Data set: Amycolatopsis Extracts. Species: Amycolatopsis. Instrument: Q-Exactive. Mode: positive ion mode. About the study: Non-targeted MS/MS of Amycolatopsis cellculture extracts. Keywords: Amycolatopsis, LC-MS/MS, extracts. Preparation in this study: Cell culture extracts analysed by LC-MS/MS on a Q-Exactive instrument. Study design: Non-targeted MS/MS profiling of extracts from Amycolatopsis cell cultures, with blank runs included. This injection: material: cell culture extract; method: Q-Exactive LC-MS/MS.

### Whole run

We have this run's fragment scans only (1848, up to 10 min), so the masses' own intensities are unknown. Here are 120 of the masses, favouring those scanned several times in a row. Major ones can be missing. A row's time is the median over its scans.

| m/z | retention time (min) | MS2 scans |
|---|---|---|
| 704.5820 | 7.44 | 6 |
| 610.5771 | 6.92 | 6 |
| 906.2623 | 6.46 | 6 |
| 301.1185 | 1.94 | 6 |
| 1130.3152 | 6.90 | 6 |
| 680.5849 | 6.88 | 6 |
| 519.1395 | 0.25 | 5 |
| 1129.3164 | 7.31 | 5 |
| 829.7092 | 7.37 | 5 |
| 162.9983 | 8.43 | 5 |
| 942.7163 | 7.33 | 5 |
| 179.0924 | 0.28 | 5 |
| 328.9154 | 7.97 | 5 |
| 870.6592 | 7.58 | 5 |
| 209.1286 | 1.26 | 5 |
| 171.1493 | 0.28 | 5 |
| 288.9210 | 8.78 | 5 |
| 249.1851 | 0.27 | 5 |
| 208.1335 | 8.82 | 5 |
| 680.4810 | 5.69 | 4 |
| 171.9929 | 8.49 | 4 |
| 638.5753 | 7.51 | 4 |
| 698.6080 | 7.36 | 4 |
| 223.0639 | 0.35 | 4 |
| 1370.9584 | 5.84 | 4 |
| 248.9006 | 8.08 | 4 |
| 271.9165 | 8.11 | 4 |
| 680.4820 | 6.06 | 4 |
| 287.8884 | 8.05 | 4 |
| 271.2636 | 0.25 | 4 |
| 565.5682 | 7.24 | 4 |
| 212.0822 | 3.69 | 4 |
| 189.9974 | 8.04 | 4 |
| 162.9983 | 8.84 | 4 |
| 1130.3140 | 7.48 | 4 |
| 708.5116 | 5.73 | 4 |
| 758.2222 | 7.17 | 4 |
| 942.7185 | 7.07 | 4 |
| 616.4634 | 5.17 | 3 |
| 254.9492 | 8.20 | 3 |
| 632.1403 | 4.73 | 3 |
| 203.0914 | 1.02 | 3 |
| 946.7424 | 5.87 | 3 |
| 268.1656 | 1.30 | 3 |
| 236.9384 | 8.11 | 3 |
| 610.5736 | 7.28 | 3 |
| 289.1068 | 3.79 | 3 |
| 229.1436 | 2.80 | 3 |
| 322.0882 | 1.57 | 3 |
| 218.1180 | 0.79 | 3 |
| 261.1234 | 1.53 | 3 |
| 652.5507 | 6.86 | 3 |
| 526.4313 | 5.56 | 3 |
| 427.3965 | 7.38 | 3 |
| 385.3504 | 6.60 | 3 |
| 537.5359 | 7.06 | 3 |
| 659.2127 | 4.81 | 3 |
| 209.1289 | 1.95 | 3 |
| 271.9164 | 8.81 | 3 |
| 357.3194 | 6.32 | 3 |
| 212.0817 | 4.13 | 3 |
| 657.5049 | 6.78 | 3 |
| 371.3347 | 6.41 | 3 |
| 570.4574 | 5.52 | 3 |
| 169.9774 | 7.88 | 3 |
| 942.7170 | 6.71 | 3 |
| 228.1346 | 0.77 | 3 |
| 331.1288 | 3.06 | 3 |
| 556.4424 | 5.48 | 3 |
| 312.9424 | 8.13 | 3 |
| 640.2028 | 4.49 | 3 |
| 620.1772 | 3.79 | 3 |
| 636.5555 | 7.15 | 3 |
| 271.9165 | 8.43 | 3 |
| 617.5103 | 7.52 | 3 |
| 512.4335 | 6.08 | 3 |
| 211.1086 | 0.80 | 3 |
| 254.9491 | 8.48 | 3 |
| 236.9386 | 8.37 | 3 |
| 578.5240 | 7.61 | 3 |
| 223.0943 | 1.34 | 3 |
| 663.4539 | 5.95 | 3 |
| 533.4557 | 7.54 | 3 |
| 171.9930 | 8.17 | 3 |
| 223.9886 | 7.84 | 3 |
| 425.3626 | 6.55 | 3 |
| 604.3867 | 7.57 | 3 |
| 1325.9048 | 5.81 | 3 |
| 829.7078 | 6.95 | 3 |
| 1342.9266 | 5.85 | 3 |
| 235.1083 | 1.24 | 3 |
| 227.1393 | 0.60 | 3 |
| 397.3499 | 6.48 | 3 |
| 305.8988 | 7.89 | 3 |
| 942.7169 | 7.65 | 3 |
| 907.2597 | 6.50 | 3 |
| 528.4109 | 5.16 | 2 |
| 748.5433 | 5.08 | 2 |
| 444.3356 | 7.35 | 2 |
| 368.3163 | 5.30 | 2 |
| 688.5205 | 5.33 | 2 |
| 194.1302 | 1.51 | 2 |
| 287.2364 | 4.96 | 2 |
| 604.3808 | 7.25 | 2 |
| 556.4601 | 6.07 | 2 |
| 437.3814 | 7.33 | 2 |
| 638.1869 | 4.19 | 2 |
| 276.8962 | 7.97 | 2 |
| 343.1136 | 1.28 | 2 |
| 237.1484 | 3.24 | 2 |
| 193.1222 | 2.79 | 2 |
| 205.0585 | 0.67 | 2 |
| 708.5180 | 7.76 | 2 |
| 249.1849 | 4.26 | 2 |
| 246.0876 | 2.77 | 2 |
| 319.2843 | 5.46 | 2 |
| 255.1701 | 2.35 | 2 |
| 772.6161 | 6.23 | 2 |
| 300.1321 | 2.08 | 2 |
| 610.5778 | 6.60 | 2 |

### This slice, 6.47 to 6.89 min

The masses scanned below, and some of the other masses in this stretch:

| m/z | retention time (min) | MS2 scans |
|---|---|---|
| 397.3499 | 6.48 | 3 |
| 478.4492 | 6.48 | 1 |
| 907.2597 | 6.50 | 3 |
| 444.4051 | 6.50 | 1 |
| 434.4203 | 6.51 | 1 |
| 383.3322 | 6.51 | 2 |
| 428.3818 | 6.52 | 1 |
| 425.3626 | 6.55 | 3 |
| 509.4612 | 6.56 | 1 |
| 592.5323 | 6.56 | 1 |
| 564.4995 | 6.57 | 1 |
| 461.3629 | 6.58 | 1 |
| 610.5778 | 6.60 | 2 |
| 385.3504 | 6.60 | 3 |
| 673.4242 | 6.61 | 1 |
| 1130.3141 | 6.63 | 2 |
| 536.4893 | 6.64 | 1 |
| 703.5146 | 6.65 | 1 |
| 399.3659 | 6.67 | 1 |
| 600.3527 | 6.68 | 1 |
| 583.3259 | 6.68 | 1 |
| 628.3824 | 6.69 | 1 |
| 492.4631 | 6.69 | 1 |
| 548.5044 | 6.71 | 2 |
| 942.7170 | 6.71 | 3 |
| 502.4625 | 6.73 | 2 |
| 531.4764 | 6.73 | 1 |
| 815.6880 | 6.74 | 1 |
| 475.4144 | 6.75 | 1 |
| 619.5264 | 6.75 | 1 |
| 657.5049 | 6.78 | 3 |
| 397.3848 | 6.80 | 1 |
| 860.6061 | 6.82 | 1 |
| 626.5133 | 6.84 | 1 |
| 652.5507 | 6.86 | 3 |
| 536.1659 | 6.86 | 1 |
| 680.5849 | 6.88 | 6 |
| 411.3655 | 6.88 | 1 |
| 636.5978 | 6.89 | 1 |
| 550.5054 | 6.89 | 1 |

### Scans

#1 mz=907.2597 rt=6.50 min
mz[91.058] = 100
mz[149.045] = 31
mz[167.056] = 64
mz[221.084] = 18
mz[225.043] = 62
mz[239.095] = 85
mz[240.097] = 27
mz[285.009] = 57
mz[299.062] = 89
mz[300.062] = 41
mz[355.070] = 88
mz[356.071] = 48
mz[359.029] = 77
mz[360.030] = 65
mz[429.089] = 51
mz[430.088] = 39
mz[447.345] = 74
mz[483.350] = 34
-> Likely siloxane background ion.

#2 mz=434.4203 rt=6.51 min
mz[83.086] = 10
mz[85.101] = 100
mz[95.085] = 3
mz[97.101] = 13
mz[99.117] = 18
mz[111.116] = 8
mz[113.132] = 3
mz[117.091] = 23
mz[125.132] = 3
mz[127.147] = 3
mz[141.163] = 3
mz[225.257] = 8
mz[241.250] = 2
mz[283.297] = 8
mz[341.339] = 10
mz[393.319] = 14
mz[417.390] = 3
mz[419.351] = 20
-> [M+NH4]+ of C25H52O4; a weak lead is 1-[1-(1-hexadecoxypropan-2-yloxy)propan-2-yloxy]propan-2-ol, CCCCCCCCCCCCCCCCOCC(C)OCC(C)OCC(C)O or something close to it.
Ranked candidates for C25H52O4 [M+NH4]+: 40% 1-[1-(1-hexadecoxypropan-2-yloxy)propan-2-yloxy]propan-2-ol, CCCCCCCCCCCCCCCCOCC(C)OCC(C)OCC(C)O; 6% 2-[2-(2-hexadecoxypropoxy)propoxy]propan-1-ol, CCCCCCCCCCCCCCCCOC(C)COC(C)COC(C)CO; 54% something else
Peak assignments: 83.086 C6H11+; 85.101 C6H13+; 97.101 C7H13+; 99.117 C7H15+; 111.116 C8H15+; 117.091 C6H13O2+; 225.257 C16H33+

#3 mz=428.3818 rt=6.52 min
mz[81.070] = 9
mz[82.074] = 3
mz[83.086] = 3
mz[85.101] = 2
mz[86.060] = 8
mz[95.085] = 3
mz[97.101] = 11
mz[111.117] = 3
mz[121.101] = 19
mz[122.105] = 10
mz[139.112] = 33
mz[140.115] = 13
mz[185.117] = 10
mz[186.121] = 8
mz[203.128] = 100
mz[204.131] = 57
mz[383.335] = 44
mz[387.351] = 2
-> Ion C26H51O4+, likely [M+H]+ of C26H50O4; structure open. The selected precursor is its M+1 isotope peak.

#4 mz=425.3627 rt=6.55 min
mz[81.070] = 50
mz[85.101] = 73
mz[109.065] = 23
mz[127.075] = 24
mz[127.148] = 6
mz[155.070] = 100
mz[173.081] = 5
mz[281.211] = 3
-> [M+H]+ of C26H48O4, probably DINCH, CC(C)CCCCCCOC(=O)C1CCCCC1C(=O)OCCCCCCC(C)C. Likely class: Fatty Acyls.
Ranked candidates for C26H48O4 [M+H]+: 82% DINCH, CC(C)CCCCCCOC(=O)C1CCCCC1C(=O)OCCCCCCC(C)C; 4% dinonyl cyclohexane-1,2-dicarboxylate, CCCCCCCCCOC(=O)C1CCCCC1C(=O)OCCCCCCCCC; 14% something else
Peak assignments: 81.070 C6H9+; 85.101 C6H13+ (piece *CCCC(C)C); 109.065 C7H9O+; 127.075 C7H11O2+; 127.148 C9H19+ (piece *CCCCCCC(C)C); 155.070 C8H11O3+; 173.081 C8H13O4+

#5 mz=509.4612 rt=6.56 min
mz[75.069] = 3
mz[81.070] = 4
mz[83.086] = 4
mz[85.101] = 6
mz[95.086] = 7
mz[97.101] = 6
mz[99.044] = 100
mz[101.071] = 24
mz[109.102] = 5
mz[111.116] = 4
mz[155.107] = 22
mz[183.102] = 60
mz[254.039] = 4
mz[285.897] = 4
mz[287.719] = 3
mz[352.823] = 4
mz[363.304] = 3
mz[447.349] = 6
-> Low-mass fragments fit 101.071 C4H9N2O+, 97.101 C7H13+, 95.086 C7H11+, 85.101 C6H13+.

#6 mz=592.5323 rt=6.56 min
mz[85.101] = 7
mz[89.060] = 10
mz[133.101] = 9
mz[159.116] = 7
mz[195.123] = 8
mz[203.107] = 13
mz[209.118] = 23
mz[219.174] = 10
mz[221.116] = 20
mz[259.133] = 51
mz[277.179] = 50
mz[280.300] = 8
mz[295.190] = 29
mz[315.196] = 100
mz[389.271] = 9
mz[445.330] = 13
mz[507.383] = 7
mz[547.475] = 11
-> Neutral losses: C2H7N to 547.475. Ranked ion formulas (unconfirmed): C37H70NO4+ 0.58. Assuming C37H70NO4+: fragments: 547.475 C35H63O4+, 295.190 C17H27O4+, 280.300 C19H38N+, 277.179 C17H25O3+, 221.116 C13H17O3+, 219.174 C15H23O+, 209.118 C12H17O3+, 203.107 C13H15O2+, 159.116 C12H15+, 133.101 C10H13+, 85.101 C6H13+.

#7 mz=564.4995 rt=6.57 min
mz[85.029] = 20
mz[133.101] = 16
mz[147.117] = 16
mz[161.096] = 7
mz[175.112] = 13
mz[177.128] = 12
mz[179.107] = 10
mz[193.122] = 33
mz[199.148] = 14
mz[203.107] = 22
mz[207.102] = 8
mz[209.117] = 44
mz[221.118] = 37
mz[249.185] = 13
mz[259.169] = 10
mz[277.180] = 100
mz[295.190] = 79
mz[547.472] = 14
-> Ion C35H66NO4+, likely [M+NH4]+ of C35H62O4; structure open.
Peak assignments: 85.029 C4H5O2+; 133.101 C10H13+; 147.117 C11H15+; 161.096 C11H13O+; 175.112 C12H15O+; 177.128 C12H17O+; 179.107 C11H15O2+; 193.122 C12H17O2+; 199.148 C15H19+; 203.107 C13H15O2+; 207.102 C12H15O3+; 209.117 C12H17O3+; 221.118 C13H17O3+; 249.185 C16H25O2+; 259.169 C17H23O2+; 277.180 C17H25O3+; 295.190 C17H27O4+; 547.472 C35H63O4+ (loss of NH3)

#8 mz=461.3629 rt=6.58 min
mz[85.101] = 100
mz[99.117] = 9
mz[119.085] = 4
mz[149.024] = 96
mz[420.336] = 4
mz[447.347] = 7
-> Ion C29H49O4+, likely [M+H]+ of C29H48O4; structure open.
Peak assignments: 85.101 C6H13+; 99.117 C7H15+; 119.085 C9H11+; 149.024 C8H5O3+; 447.347 C28H47O4+ (loss of CH2)

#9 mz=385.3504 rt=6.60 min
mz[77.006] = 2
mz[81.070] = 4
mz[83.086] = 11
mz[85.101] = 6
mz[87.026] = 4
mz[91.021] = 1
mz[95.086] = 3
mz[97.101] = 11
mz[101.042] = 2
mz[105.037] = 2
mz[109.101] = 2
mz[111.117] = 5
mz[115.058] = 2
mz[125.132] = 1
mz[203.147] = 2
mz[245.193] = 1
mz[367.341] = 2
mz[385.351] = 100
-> Ion formula probably C24H49OS+.
Peak assignments: 77.006 C2H5OS+; 81.070 C6H9+; 83.086 C6H11+; 85.101 C6H13+; 87.026 C4H7S+; 91.021 C3H7OS+; 95.086 C7H11+; 97.101 C7H13+; 101.042 C5H9S+; 105.037 C4H9OS+; 109.101 C8H13+; 111.117 C8H15+; 115.058 C6H11S+; 125.132 C9H17+; 203.147 C11H23OS+ (loss of C13H26); 245.193 C14H29OS+ (loss of C10H20); 367.341 C24H47S+ (loss of H2O); 385.351 C24H49OS+ (precursor)

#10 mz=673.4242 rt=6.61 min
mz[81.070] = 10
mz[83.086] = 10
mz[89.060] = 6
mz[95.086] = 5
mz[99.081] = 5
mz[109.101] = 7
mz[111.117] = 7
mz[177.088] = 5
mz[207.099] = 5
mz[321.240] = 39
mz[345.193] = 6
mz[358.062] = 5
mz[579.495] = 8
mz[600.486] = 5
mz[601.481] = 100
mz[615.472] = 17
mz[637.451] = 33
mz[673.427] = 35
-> Low-mass fragments fit 111.117 C8H15+, 109.101 C8H13+, 99.081 C6H11O+, 89.060 C4H9O2+, 83.086 C6H11+, 81.070 C6H9+.

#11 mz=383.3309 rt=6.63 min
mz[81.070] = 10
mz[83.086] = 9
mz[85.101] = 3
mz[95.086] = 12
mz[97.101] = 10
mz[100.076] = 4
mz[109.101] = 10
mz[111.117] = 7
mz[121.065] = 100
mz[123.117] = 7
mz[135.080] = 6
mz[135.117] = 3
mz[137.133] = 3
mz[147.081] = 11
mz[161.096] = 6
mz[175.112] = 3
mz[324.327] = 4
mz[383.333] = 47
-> The ion is C27H43O+.
Peak assignments: 81.070 C6H9+; 83.086 C6H11+; 95.086 C7H11+; 97.101 C7H13+; 109.101 C8H13+; 111.117 C8H15+; 121.065 C8H9O+; 123.117 C9H15+; 135.080 C9H11O+; 147.081 C10H11O+; 161.096 C11H13O+; 383.333 C27H43O+ (precursor)

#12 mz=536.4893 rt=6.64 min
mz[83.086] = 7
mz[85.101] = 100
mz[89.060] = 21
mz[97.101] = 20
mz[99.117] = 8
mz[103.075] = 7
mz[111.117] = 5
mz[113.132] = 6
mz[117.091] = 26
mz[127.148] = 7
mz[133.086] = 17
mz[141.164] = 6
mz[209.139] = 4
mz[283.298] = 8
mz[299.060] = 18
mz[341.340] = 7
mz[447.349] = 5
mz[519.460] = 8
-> Ion C30H66NO6+, likely [M+NH4]+ of C30H62O6; structure open. A better scan would help confirm this.
Ranked candidates for C30H62O6 [M+NH4]+: 18% CCCCCCCCCCOCCOCCOCCOCCOCCOCCCCCCCCCC; 7% CCCCCCCCCCCCCCCCCCCCOCCOCCOCCOCCOCCO (in silico); 75% something else
Peak assignments: 83.086 C6H11+; 85.101 C6H13+; 97.101 C7H13+; 99.117 C7H15+; 103.075 C5H11O2+; 111.117 C8H15+; 113.132 C8H17+; 117.091 C6H13O2+; 127.148 C9H19+; 141.164 C10H21+; 209.139 C9H21O5+; 283.298 C19H39O+; 519.460 C30H63O6+ (loss of NH3)

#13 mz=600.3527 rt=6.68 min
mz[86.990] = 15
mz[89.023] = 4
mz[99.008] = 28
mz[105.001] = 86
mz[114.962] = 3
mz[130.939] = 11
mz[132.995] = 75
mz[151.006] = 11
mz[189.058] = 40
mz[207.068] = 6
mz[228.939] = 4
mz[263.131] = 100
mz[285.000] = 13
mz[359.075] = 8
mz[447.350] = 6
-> Low-mass fragments fit 99.008 C4H3O3+. Ranked ion formulas (unconfirmed): C29H55NNaO8S+ 0.08.

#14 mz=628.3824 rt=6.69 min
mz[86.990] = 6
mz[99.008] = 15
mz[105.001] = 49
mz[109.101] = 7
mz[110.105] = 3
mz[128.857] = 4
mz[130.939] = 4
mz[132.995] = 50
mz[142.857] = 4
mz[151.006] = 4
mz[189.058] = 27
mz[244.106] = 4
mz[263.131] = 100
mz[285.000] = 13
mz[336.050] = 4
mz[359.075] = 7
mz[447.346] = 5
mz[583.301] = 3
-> Low-mass fragments fit 109.101 C8H13+, 99.008 C4H3O3+.

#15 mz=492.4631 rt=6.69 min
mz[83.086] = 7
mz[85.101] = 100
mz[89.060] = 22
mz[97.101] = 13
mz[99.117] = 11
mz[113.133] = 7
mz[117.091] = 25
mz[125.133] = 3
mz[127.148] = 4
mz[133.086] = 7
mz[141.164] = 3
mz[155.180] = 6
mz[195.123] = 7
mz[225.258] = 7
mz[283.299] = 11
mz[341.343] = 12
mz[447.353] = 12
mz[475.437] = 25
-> [M+NH4]+ of C28H58O5; a weak lead is CCCCCCCCCCCCCCCCOCC(C)OCC(C)OCC(C)OCC(C)O or something close to it. Likely class: Organooxygen compounds.
Peak assignments: 83.086 C6H11+; 85.101 C6H13+; 97.101 C7H13+; 99.117 C7H15+; 113.133 C8H17+; 117.091 C6H13O2+; 155.180 C11H23+; 195.123 C8H19O5+; 225.258 C16H33+; 475.437 C28H59O5+ (loss of NH3)

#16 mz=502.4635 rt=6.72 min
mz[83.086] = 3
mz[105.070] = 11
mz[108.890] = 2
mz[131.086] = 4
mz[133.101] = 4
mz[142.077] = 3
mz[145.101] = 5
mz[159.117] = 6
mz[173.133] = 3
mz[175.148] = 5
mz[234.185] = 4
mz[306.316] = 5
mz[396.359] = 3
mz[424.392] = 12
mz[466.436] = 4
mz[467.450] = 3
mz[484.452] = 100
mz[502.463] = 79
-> Ion C33H60NO2+, likely [M+H]+ of C33H59NO2; structure open.
Ranked candidates for C33H59NO2 [M+H]+: 18% CCCCCCCCCCCCCNCC1(O)CCC2(C)C(CCC3C4CCC(=O)C4(C)CCC32)C1; 4% OC(CC1CCCC(CC(O)(C2CCCCC2)C2CCCCC2)N1)(C1CCCCC1)C1CCCCC1; 78% something else
Peak assignments: 105.070 C8H9+; 133.101 C10H13+; 145.101 C11H13+; 159.117 C12H15+; 175.148 C13H19+; 306.316 C21H40N+ (loss of C12H20O2); 424.392 C30H50N+; 484.452 C33H58NO+ (loss of H2O); 502.463 C33H60NO2+ (precursor)

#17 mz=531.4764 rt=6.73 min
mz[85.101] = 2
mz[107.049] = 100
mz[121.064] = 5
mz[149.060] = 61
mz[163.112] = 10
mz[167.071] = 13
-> [M+H]+ of C35H62O3; probably Irganox 1076, CCCCCCCCCCCCCCCCCCOC(=O)CCc1cc(C(C)(C)C)c(O)c(C(C)(C)C)c1 or a near isomer. Likely class: Fatty Acyls.
Peak assignments: 107.049 C7H7O+; 121.064 C8H9O+; 149.060 C9H9O2+; 163.112 C11H15O+; 167.071 C9H11O3+

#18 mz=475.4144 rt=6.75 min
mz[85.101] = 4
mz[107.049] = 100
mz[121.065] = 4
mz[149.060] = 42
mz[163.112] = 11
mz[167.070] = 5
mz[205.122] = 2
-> [M+H]+ of C31H54O3; a weak lead is octadecyl 3-(3-tert-butyl-4-hydroxyphenyl)propanoate, CCCCCCCCCCCCCCCCCCOC(=O)CCc1ccc(O)c(C(C)(C)C)c1 or something close to it. Likely class: Fatty Acyls.
Ranked candidates for C31H54O3 [M+H]+: 41% octadecyl 3-(3-tert-butyl-4-hydroxyphenyl)propanoate, CCCCCCCCCCCCCCCCCCOC(=O)CCc1ccc(O)c(C(C)(C)C)c1; 4% tetradecyl 3-(3,5-ditert-butyl-4-hydroxyphenyl)propanoate, CCCCCCCCCCCCCCOC(=O)CCc1cc(C(C)(C)C)c(O)c(C(C)(C)C)c1; 55% something else
Peak assignments: 107.049 C7H7O+; 121.065 C8H9O+; 149.060 C9H9O2+; 163.112 C11H15O+; 167.070 C9H11O3+

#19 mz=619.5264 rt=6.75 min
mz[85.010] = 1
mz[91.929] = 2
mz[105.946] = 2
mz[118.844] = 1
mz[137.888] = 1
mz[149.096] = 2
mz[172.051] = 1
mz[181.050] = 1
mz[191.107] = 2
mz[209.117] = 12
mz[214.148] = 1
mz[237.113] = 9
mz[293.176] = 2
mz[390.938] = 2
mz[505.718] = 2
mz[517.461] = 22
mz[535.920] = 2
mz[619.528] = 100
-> Ranked ion formulas (unconfirmed): C34H71N2O7+ 0.32; C39H71O5+ 0.11.

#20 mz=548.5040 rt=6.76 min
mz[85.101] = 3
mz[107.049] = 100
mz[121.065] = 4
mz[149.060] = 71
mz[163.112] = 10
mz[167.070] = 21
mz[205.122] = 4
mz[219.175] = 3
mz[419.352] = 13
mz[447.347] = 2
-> Appears at about the same time as scan 17, and together they fit one molecule, C35H62O3, as [M+H]+ there and [M+NH4]+ here. [M+NH4]+ of C35H62O3; a weak lead is Irganox 1076, CCCCCCCCCCCCCCCCCCOC(=O)CCc1cc(C(C)(C)C)c(O)c(C(C)(C)C)c1 or something close to it. Likely class: Fatty Acyls.
Peak assignments: 107.049 C7H7O+; 149.060 C9H9O2+; 163.112 C11H15O+; 167.070 C9H11O3+; 419.352 C27H47O3+ (loss of C8H19N)

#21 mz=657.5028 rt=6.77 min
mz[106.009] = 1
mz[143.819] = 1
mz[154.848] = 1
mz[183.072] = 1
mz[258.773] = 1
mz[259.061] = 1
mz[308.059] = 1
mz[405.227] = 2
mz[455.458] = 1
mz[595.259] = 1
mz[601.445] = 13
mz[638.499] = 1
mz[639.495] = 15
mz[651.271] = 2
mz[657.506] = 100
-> Ion C39H70NaO6+, likely [M+Na]+ of C39H70O6; structure open. Another ion of the same compound would help confirm this.
Peak assignments: 405.227 C21H34NaO6+; 601.445 C35H62NaO6+ (loss of C4H8); 639.495 C39H68NaO5+ (loss of H2O); 657.506 C39H70NaO6+ (precursor)

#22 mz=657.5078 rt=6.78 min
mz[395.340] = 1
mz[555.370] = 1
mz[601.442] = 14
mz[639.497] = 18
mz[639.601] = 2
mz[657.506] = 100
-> Ion formula probably C39H70NaO6+.
Peak assignments: 601.442 C35H62NaO6+ (loss of C4H8); 639.497 C39H68NaO5+ (loss of H2O); 657.506 C39H70NaO6+ (precursor)

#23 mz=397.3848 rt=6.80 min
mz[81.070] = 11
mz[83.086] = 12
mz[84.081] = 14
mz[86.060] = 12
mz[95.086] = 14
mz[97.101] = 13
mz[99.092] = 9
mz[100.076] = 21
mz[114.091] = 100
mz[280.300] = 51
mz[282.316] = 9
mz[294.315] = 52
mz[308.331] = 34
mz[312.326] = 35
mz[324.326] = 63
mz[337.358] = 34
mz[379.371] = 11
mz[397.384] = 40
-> Low-mass fragments fit 99.092 C5H11N2+, 97.101 C7H13+, 95.086 C7H11+, 86.060 C4H8NO+, 84.081 C5H10N+, 83.086 C6H11+, 81.070 C6H9+.

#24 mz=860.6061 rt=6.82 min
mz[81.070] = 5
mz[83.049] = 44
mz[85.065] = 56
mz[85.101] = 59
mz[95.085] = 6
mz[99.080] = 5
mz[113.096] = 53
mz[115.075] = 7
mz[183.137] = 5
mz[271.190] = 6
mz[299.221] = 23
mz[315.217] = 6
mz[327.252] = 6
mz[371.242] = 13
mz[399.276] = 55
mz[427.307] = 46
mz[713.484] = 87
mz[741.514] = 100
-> Low-mass fragments fit 95.085 C7H11+, 85.101 C6H13+.

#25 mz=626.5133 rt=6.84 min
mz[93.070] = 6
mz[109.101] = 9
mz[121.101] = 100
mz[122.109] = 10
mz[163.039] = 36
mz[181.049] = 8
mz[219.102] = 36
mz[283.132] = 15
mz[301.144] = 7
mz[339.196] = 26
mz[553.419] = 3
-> Ion formula probably C40H68NO4+.
Peak assignments: 93.070 C7H9+; 109.101 C8H13+; 121.101 C9H13+; 163.039 C9H7O3+; 181.049 C9H9O4+; 219.102 C13H15O3+; 283.132 C18H19O3+; 301.144 C18H21O4+; 339.196 C22H27O3+

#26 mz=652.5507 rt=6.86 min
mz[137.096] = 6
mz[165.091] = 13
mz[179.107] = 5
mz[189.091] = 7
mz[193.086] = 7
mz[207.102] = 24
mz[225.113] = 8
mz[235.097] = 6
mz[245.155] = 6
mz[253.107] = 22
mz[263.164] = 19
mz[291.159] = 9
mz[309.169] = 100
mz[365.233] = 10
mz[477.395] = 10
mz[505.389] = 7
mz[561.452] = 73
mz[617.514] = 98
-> Appears at about the same time as scan 21, and together they fit one molecule, C39H70O6, as [M+Na]+ there and [M+NH4]+ here. So this ion is probably C39H74NO6+.
Peak assignments: 137.096 C9H13O+; 165.091 C10H13O2+; 179.107 C11H15O2+; 189.091 C12H13O2+; 193.086 C11H13O3+; 207.102 C12H15O3+; 225.113 C12H17O4+; 235.097 C13H15O4+; 245.155 C16H21O2+; 253.107 C13H17O5+; 263.164 C16H23O3+; 291.159 C17H23O4+; 309.169 C17H25O5+; 477.395 C30H53O4+ (loss of C9H21NO2); 617.514 C39H69O5+ (loss of H2O + NH3)

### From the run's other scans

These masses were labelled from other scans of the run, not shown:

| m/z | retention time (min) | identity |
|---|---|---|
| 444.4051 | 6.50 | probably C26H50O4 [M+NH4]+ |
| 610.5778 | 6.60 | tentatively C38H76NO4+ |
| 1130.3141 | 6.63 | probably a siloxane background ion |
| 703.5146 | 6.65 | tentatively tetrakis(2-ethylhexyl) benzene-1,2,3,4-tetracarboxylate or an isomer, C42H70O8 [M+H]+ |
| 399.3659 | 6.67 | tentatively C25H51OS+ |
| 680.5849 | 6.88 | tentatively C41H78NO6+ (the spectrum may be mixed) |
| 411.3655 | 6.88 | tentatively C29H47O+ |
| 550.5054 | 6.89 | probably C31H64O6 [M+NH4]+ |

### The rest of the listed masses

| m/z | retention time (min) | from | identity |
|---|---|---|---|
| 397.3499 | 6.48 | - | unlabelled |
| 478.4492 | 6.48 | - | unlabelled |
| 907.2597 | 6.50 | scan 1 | probably a siloxane background ion |
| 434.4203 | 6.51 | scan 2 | tentatively 1-[1-(1-hexadecoxypropan-2-yloxy)propan-2-yloxy]propan-2-ol or an isomer, C25H52O4 [M+NH4]+, usually a lab contaminant |
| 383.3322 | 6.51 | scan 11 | C27H43O+ |
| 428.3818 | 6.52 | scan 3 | perhaps an isotope peak of C26H51O4+ |
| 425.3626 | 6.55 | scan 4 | likely DINCH, C26H48O4 [M+H]+, usually a lab contaminant |
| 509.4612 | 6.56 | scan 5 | unlabelled |
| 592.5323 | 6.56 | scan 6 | unlabelled |
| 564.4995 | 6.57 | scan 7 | probably C35H62O4 [M+NH4]+ |
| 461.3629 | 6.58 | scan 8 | probably C29H48O4 [M+H]+ |
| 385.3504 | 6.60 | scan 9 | tentatively C24H49OS+ |
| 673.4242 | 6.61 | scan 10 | unlabelled |
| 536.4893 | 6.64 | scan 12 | probably C30H62O6 [M+NH4]+ |
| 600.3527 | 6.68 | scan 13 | unlabelled |
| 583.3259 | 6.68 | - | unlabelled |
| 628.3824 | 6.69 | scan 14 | unlabelled |
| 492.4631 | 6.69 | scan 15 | tentatively CCCCCCCCCCCCCCCCOCC(C)OCC(C)OCC(C)OCC(C)O or an isomer, C28H58O5 [M+NH4]+, usually a lab contaminant |
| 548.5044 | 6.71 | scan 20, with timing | probably [M+NH4]+ of the molecule that gives 531.4764 (likely Irganox 1076 or an isomer), usually a lab contaminant |
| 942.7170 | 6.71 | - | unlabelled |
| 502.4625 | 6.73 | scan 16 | probably C33H59NO2 [M+H]+ |
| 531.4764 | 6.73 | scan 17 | likely Irganox 1076 or an isomer, C35H62O3 [M+H]+, usually a lab contaminant |
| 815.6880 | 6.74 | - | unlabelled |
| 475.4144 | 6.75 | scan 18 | tentatively octadecyl 3-(3-tert-butyl-4-hydroxyphenyl)propanoate or an isomer, C31H54O3 [M+H]+, usually a lab contaminant |
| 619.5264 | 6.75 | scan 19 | unlabelled |
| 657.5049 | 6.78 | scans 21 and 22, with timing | probably [M+Na]+ of the molecule that gives 652.5507 (C39H70O6) |
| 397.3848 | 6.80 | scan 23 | unlabelled |
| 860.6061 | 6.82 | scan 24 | unlabelled |
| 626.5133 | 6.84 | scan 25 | tentatively C40H68NO4+ |
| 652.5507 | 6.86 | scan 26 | probably C39H70O6 [M+NH4]+ |
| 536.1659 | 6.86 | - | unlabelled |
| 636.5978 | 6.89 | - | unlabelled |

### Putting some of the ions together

- At 6.73 min, 2 masses probably come from one molecule, likely Irganox 1076 or an isomer (C35H62O3), usually a lab contaminant: 531.4764 [M+H]+ and 548.5044 [M+NH4]+.
- At 6.86 min, 2 masses probably come from one molecule, C39H70O6: 652.5507 [M+NH4]+ and 657.5049 [M+Na]+.